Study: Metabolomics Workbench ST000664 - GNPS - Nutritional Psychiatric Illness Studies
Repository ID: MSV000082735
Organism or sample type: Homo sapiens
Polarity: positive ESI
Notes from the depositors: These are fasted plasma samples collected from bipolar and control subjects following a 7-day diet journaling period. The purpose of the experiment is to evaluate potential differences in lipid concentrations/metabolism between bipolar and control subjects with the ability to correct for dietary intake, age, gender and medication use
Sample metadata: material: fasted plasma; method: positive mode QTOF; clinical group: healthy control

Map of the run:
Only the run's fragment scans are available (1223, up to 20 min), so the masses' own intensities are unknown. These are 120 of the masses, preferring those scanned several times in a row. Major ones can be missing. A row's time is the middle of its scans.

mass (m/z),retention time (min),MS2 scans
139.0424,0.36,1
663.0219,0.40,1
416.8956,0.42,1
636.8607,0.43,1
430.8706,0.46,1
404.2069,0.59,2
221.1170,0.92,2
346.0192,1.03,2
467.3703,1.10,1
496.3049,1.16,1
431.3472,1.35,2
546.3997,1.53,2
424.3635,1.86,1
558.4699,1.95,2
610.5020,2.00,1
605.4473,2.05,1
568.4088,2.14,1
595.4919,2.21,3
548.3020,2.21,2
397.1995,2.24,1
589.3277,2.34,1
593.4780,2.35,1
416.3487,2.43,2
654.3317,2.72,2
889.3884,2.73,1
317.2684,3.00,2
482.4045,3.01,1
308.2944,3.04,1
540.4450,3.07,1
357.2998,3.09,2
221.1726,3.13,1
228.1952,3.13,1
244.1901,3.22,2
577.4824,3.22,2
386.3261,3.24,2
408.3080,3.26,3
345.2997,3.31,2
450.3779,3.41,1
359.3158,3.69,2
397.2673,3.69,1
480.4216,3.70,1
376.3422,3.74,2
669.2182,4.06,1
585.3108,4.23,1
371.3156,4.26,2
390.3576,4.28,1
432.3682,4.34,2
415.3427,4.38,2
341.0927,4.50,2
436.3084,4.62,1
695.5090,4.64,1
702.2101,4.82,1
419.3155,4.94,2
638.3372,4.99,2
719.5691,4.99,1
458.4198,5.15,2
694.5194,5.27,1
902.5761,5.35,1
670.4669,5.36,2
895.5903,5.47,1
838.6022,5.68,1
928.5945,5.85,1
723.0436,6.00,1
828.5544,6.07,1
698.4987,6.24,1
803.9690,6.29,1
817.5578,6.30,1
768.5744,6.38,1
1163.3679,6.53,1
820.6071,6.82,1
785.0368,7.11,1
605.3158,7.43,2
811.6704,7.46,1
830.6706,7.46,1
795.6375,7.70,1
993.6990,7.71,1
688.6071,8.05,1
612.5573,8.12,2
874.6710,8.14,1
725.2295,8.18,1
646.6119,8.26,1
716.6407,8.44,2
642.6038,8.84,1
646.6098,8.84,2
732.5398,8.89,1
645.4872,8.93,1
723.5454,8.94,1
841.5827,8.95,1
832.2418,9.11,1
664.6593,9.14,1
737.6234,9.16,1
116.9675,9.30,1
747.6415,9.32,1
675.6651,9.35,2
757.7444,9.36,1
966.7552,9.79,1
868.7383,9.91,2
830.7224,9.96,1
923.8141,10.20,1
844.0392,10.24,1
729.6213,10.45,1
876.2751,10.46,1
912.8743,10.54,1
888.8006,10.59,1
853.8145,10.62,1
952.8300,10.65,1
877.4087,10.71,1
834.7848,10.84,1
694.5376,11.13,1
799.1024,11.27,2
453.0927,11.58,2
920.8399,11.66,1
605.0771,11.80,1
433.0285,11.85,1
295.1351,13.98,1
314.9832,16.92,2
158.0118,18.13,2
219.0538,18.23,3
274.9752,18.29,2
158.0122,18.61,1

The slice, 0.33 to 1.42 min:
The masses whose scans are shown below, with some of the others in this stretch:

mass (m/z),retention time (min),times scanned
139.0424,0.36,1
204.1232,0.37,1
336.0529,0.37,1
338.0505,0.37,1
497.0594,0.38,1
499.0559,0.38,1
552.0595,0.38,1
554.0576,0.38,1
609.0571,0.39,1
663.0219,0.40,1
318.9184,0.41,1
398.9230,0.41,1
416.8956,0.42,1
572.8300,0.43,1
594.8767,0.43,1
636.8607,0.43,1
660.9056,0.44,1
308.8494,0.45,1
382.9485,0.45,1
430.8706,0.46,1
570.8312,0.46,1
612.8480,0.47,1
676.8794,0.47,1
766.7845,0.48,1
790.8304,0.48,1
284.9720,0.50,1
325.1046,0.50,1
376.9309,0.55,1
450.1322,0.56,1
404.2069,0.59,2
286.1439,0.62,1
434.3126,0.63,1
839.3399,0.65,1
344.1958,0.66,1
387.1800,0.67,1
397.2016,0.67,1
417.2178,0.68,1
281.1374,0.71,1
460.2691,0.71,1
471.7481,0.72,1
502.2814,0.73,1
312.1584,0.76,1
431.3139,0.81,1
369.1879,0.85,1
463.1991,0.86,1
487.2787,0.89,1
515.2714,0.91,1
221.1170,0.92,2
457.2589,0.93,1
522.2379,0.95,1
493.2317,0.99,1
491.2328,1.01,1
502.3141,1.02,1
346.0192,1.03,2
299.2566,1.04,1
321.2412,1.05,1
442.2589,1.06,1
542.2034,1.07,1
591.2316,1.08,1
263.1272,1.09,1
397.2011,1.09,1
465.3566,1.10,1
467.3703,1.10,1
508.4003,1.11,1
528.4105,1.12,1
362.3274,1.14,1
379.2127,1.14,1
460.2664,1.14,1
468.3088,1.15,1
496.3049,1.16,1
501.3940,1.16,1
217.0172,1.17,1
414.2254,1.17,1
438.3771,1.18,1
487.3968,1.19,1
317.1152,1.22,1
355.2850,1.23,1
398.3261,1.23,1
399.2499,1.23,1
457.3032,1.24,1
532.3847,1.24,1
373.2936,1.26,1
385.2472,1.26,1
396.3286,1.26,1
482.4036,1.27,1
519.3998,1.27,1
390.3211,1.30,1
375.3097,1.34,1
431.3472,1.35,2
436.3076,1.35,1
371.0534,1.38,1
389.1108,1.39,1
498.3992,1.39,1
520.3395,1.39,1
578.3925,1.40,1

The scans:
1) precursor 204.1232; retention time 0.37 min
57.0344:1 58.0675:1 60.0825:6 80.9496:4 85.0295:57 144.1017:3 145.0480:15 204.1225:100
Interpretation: The ion is C9H18NO4+. A better scan would help confirm this.

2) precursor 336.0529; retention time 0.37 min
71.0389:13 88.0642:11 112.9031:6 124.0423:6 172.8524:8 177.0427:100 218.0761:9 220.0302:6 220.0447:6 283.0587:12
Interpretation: Reads as metal adduct ion. Confidence 0.55.

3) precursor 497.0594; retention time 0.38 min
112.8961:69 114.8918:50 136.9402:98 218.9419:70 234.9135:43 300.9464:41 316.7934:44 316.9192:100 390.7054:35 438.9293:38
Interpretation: Reads as inorganic or metal-containing ion. A better scan would help confirm this. Confidence 0.74.

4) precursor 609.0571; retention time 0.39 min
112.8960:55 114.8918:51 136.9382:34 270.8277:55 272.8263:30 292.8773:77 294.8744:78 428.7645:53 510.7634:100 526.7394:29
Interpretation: Reads as inorganic or metal-containing ion. Confidence 0.80.

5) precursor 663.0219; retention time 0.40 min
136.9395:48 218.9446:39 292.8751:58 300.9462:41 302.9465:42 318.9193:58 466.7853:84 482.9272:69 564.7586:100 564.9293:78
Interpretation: Reads as inorganic or metal-containing ion. Confidence 0.80.

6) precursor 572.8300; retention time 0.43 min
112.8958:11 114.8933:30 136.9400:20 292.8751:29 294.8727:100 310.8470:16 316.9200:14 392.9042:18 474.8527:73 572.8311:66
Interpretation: Reads as inorganic or metal-containing ion. Confidence 0.80.

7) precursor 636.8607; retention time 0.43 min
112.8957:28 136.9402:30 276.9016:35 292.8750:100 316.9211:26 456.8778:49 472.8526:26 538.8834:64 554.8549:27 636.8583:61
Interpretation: Reads as inorganic or metal-containing ion. Confidence 0.80.

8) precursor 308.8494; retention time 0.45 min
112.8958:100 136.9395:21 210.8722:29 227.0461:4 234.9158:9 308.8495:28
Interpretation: Reads as inorganic or metal-containing ion. Confidence 0.80.

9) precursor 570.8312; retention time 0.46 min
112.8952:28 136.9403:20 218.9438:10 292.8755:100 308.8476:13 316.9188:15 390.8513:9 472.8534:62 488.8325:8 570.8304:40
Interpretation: Reads as inorganic or metal-containing ion. Confidence 0.80.

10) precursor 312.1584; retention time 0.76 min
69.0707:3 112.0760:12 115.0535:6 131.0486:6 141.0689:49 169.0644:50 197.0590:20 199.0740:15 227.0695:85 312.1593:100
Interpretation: Likely Piperettine, O=C(C=CC=CC=Cc1ccc2c(c1)OCO2)N1CCCCC1 (C19H21NO3, [M+H]+). Confidence 0.71. Class: Benzodioxoles.
Chance of each structure for C19H21NO3 [M+H]+: Piperettine, O=C(C=CC=CC=Cc1ccc2c(c1)OCO2)N1CCCCC1 (0.71); other (0.29)
Annotated peaks: 69.0707 C5H9+; 112.0760 C6H10NO+ (*C(=O)N1CCCCC1); 115.0535 C9H7+ (loss of C10H15NO3); 131.0486 C9H7O+ (loss of C10H15NO2); 141.0689 C11H9+ (loss of C8H13NO3); 169.0644 C12H9O+ (loss of C7H13NO2); 197.0590 C13H9O2+ (loss of C6H13NO); 227.0695 C14H11O3+ (*C(=O)C=CC=CC=Cc1ccc2c(c1)OCO2); 312.1593 C19H22NO3+ (precursor)

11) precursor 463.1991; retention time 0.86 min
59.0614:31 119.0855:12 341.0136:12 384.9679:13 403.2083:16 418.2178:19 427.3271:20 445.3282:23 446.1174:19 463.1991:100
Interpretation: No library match. No confident formula. Low-mass fragments fit 119.0855 C9H11+, 59.0614 C2H7N2+.

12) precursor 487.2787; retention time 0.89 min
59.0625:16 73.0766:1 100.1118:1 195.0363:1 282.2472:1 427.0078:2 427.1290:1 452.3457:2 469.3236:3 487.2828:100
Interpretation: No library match. No confident formula. Low-mass fragments fit 100.1118 C6H14N+, 73.0766 C3H9N2+.

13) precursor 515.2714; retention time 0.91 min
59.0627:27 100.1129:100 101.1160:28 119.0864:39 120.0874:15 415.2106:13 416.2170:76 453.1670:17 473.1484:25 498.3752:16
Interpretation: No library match. No confident formula. Low-mass fragments fit 119.0864 C9H11+, 100.1129 C6H14N+.

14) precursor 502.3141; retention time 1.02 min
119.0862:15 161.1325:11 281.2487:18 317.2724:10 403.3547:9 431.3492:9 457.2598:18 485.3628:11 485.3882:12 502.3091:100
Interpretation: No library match. No confident formula. Low-mass fragments fit 161.1325 C12H17+, 119.0862 C9H11+.

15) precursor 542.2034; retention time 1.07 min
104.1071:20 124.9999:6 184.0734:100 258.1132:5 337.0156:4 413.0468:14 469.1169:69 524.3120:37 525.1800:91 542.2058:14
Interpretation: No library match. Candidate ion formulas, none certain: C32H29N3NaO4+, score 0.17; C28H33ClN3O6+, score 0.11. Low-mass fragments fit 104.1071 C5H14NO+.

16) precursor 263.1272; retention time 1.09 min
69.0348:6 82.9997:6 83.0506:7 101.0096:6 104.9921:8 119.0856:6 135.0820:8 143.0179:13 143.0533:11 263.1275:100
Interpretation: Ion formula probably C15H19O4+. A better scan would help confirm this.

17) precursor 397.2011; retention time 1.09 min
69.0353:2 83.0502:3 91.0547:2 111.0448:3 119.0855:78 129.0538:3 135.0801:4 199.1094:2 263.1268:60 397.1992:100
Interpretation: The ion is C24H29O5+. Confidence 0.94.
Chance of each structure for C24H30O6 [M+H-H2O]+: Dimethyldibenzylidene sorbitol, Cc1ccc(C2OC3COC(c4ccc(C)c(C)c4)OC3C(C(O)CO)O2)cc1C (0.21); Cc1ccc(C)c(C2OC3COC(c4cc(C)ccc4C)OC3C(C(O)CO)O2)c1 (0.04); other (0.75)
Annotated peaks: 119.0855 C9H11+; 135.0801 C9H11O+; 263.1268 C15H19O4+ (loss of C9H10O); 397.1992 C24H29O5+ (precursor)

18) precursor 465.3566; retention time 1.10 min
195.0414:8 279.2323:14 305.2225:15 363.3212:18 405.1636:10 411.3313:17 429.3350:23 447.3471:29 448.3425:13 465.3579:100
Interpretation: Ion formula probably C28H49O5+.

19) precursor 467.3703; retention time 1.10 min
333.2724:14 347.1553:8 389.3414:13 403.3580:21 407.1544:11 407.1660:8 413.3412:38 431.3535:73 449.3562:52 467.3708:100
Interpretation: Ion formula probably C28H51O5+. A better scan would help confirm this. Confidence 0.82.
Annotated peaks: 389.3414 C26H45O2+ (loss of C2H6O3); 403.3580 C27H47O2+ (loss of CH2O2 + H2O); 413.3412 C28H45O2+ (loss of 3 H2O); 431.3535 C28H47O3+ (loss of 2 H2O); 467.3708 C28H51O5+ (precursor)

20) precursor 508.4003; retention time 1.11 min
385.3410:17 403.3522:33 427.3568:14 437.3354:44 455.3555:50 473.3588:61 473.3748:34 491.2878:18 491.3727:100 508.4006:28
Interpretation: Ion formula probably C30H54NO5+.

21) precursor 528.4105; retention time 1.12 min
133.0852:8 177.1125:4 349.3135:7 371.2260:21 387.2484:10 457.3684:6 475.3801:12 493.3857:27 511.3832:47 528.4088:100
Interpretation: Tentatively CCCCCCCCCCOCCOCCOCCOCCOCCOCCOCCOCCO or a related isomer (C26H54O9, [M+NH4]+). Confidence 0.56.
Annotated peaks: 133.0852 C6H13O3+; 177.1125 C8H17O4+; 371.2260 C16H35O9+ (loss of C10H23N); 511.3832 C26H55O9+ (loss of NH3); 528.4088 C26H58NO9+ (precursor)

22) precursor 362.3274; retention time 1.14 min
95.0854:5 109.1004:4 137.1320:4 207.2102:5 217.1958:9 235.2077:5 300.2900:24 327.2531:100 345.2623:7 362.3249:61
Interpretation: Ion formula probably C20H44NO4+. Some main peaks are unassigned, so the spectrum may be mixed.

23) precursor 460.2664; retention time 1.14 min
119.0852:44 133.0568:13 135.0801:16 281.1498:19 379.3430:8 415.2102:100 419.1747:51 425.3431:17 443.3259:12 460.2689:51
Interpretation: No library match. No confident formula. Neutral losses: C2H7N to 415.2102. Low-mass fragments fit 119.0852 C9H11+.

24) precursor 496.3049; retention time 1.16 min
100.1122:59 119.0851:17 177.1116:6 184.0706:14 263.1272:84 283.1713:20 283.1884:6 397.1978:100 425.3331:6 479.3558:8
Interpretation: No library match. No confident formula. Low-mass fragments fit 119.0851 C9H11+, 100.1122 C6H14N+.

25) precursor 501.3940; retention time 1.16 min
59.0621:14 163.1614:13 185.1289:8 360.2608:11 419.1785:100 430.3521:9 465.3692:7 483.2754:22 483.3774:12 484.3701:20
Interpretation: Ion formula probably C32H53O4+. A better scan would help confirm this.

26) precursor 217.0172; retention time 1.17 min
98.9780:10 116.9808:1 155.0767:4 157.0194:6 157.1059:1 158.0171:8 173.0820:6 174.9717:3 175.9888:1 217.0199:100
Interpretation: Likely iron adduct ion: FeC10H11NO+. Confidence 0.55.

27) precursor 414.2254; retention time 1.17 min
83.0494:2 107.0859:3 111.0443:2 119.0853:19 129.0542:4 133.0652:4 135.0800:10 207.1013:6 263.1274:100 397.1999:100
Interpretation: Ion C24H32NO5+, likely [M+NH4]+ of C24H28O5; structure open. Confidence 0.85.
Annotated peaks: 119.0853 C9H11+; 135.0800 C9H11O+; 207.1013 C12H15O3+; 263.1274 C15H19O4+ (loss of C9H13NO); 397.1999 C24H29O5+ (loss of NH3)

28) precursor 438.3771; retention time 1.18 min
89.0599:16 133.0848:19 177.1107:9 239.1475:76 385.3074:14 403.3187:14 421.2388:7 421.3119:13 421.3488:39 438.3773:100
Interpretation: The ion is C23H52NO6+. A better scan would help confirm this.

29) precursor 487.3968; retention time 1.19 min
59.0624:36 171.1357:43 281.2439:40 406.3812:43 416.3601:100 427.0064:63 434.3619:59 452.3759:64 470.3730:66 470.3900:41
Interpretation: Ion formula probably C28H55O6+. A better scan would help confirm this.

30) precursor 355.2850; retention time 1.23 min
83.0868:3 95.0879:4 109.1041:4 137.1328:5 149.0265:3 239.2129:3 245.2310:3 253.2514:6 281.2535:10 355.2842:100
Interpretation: Ion formula probably C21H39O4+.

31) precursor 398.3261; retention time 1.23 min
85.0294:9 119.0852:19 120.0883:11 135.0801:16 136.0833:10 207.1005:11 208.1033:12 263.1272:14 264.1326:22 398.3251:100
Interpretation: Ion formula probably C23H44NO4+.

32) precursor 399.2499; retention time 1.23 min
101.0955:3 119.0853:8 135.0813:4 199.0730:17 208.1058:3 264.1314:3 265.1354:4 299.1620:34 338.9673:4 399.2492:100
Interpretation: Tentatively Tri(butoxyethyl)phosphate, CCCCOCCOP(=O)(OCCOCCCC)OCCOCCCC (C18H39O7P, [M+H]+). Confidence 0.58. Class: Organic phosphoric acids and derivatives.
Chance of each structure for C18H39O7P [M+H]+: Tri(butoxyethyl)phosphate, CCCCOCCOP(=O)(OCCOCCCC)OCCOCCCC (0.65); tris[1-(2-methylpropoxy)ethyl] phosphate, CC(C)COC(C)OP(=O)(OC(C)OCC(C)C)OC(C)OCC(C)C (0.09); other (0.26)
Annotated peaks: 101.0955 C6H13O+; 119.0853 C9H11+; 135.0813 C9H11O+; 199.0730 C6H16O5P+; 299.1620 C12H28O6P+ (loss of C6H12O); 399.2492 C18H40O7P+ (precursor)

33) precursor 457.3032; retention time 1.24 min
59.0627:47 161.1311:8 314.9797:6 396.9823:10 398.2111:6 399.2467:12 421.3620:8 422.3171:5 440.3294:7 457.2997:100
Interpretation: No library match. No confident formula.

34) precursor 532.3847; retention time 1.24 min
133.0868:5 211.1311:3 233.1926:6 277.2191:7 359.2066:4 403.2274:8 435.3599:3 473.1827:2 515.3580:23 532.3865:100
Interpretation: The ion is C28H54NO8+. A better scan would help confirm this.

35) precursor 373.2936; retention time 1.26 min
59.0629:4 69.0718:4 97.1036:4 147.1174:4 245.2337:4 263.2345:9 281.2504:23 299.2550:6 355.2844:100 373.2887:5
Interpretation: A weak lead: MG 18:1;O, C21H40O5, [M+H]+. A better scan would help confirm this. Confidence 0.55.
Annotated peaks: 147.1174 C11H15+; 355.2844 C21H39O4+ (loss of H2O)

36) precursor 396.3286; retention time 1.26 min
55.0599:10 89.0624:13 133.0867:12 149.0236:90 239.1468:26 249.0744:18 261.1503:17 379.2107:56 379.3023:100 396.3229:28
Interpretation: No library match. No confident formula. Neutral losses: NH3 to 379.3023. Low-mass fragments fit 133.0867 C6H13O3+.

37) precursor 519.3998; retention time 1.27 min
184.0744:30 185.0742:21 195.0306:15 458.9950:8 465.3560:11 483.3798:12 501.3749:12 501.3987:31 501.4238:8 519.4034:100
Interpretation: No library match. No confident formula. Neutral losses: 2 H2O to 483.3798.

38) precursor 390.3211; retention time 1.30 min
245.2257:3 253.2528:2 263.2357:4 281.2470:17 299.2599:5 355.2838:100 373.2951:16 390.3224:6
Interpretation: Elutes with scan 35, and together they fit one molecule, C21H40O5, as [M+H]+ there and [M+NH4]+ here. So this ion is probably C21H44NO5+.
Annotated peaks: 281.2470 C18H33O2+; 299.2599 C18H35O3+ (loss of C3H9NO2); 355.2838 C21H39O4+ (loss of H2O + NH3); 373.2951 C21H41O5+ (loss of NH3); 390.3224 C21H44NO5+ (precursor)

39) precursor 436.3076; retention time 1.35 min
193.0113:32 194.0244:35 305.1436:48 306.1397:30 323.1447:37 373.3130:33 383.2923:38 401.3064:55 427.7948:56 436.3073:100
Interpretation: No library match. No confident formula.

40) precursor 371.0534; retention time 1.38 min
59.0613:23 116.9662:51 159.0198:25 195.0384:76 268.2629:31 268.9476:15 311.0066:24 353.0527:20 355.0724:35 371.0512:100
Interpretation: Reads as metal adduct ion. A better scan would help confirm this. Confidence 0.75.

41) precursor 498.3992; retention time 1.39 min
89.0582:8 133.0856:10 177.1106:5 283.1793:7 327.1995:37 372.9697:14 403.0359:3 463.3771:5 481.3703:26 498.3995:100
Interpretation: The ion is C25H56NO8+. A better scan would help confirm this.

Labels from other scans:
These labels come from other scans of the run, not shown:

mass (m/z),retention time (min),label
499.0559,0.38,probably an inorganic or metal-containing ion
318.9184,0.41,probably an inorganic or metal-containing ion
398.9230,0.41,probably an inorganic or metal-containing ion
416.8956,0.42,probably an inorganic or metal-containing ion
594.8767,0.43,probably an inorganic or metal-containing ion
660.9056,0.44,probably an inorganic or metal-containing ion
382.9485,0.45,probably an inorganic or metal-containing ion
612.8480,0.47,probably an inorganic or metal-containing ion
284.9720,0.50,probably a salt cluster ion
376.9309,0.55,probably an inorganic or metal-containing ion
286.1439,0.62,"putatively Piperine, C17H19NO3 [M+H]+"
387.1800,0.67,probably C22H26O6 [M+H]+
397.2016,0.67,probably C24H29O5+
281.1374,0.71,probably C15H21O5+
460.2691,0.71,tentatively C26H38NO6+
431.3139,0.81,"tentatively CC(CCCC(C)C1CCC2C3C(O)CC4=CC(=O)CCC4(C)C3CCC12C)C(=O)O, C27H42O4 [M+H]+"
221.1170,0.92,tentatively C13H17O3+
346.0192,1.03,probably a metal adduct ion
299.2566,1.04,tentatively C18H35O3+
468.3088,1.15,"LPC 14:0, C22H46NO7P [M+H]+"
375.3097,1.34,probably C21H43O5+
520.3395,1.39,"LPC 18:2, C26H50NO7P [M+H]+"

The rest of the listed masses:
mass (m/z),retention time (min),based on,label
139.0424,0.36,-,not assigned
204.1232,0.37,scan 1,probably C9H18NO4+
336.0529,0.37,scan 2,probably a metal adduct ion
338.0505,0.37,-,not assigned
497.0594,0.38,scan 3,probably an inorganic or metal-containing ion
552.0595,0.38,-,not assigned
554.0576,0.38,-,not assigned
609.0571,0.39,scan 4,probably an inorganic or metal-containing ion
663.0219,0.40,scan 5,probably an inorganic or metal-containing ion
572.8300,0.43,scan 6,probably an inorganic or metal-containing ion
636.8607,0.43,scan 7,probably an inorganic or metal-containing ion
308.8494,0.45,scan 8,probably an inorganic or metal-containing ion
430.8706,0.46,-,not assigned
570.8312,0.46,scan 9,probably an inorganic or metal-containing ion
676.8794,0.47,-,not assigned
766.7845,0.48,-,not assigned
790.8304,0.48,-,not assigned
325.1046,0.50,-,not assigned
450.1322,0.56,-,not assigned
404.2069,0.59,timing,probably [M+NH4]+ of the molecule that gives 387.1800 (C22H26O6)
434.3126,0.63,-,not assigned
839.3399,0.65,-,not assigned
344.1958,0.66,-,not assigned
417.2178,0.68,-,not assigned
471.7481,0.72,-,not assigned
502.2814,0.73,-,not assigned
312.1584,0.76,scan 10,"likely Piperettine, C19H21NO3 [M+H]+"
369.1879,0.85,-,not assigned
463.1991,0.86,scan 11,not assigned
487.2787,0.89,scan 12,not assigned
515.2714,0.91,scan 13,not assigned
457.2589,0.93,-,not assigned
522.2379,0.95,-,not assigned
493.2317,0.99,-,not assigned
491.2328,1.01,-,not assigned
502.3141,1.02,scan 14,not assigned
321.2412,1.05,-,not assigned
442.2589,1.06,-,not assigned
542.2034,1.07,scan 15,not assigned
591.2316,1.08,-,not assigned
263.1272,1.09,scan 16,tentatively C15H19O4+
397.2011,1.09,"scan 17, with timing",probably [M+H]+ of the molecule that gives 414.2254 (C24H28O5)
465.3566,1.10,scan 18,tentatively C28H49O5+
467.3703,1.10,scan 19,tentatively C28H51O5+
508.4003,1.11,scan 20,tentatively C30H54NO5+
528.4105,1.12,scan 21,"tentatively CCCCCCCCCCOCCOCCOCCOCCOCCOCCOCCOCCO or an isomer, C26H54O9 [M+NH4]+, usually a lab contaminant"
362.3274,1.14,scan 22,tentatively C20H44NO4+ (the spectrum may be mixed)
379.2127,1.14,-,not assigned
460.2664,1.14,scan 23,not assigned
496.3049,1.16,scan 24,not assigned
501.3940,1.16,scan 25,tentatively C32H53O4+
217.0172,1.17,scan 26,probably an iron adduct ion
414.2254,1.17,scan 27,probably C24H28O5 [M+NH4]+
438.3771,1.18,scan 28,probably C23H52NO6+
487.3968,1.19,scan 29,tentatively C28H55O6+
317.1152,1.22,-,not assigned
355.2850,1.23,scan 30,tentatively C21H39O4+
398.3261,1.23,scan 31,tentatively C23H44NO4+
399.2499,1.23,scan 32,"tentatively Tri(butoxyethyl)phosphate, C18H39O7P [M+H]+, usually a lab contaminant"
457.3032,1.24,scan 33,not assigned
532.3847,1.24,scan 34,probably C28H54NO8+
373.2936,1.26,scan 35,"tentatively MG 18:1;O, C21H40O5 [M+H]+"
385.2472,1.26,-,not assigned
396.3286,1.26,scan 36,not assigned
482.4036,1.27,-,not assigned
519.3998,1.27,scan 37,not assigned
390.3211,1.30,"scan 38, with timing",probably [M+NH4]+ of the molecule that gives 373.2936 (tentatively MG 18:1;O)
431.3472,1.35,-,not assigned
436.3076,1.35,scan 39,not assigned
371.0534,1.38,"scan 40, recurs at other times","probably a metal adduct ion (perhaps background, or a peak's tail)"
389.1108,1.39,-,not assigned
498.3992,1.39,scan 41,probably C25H56NO8+
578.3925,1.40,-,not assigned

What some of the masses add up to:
- At 0.67 min, 2 masses probably come from one molecule, C22H26O6: 387.1800 [M+H]+ and 404.2069 [M+NH4]+.
- At 1.17 min, 2 masses probably come from one molecule, C24H28O5: 414.2254 [M+NH4]+ and 397.2011 [M+H]+.
- At 1.26 min, 2 masses probably come from one molecule, tentatively MG 18:1;O (C21H40O5): 373.2936 [M+H]+ and 390.3211 [M+NH4]+.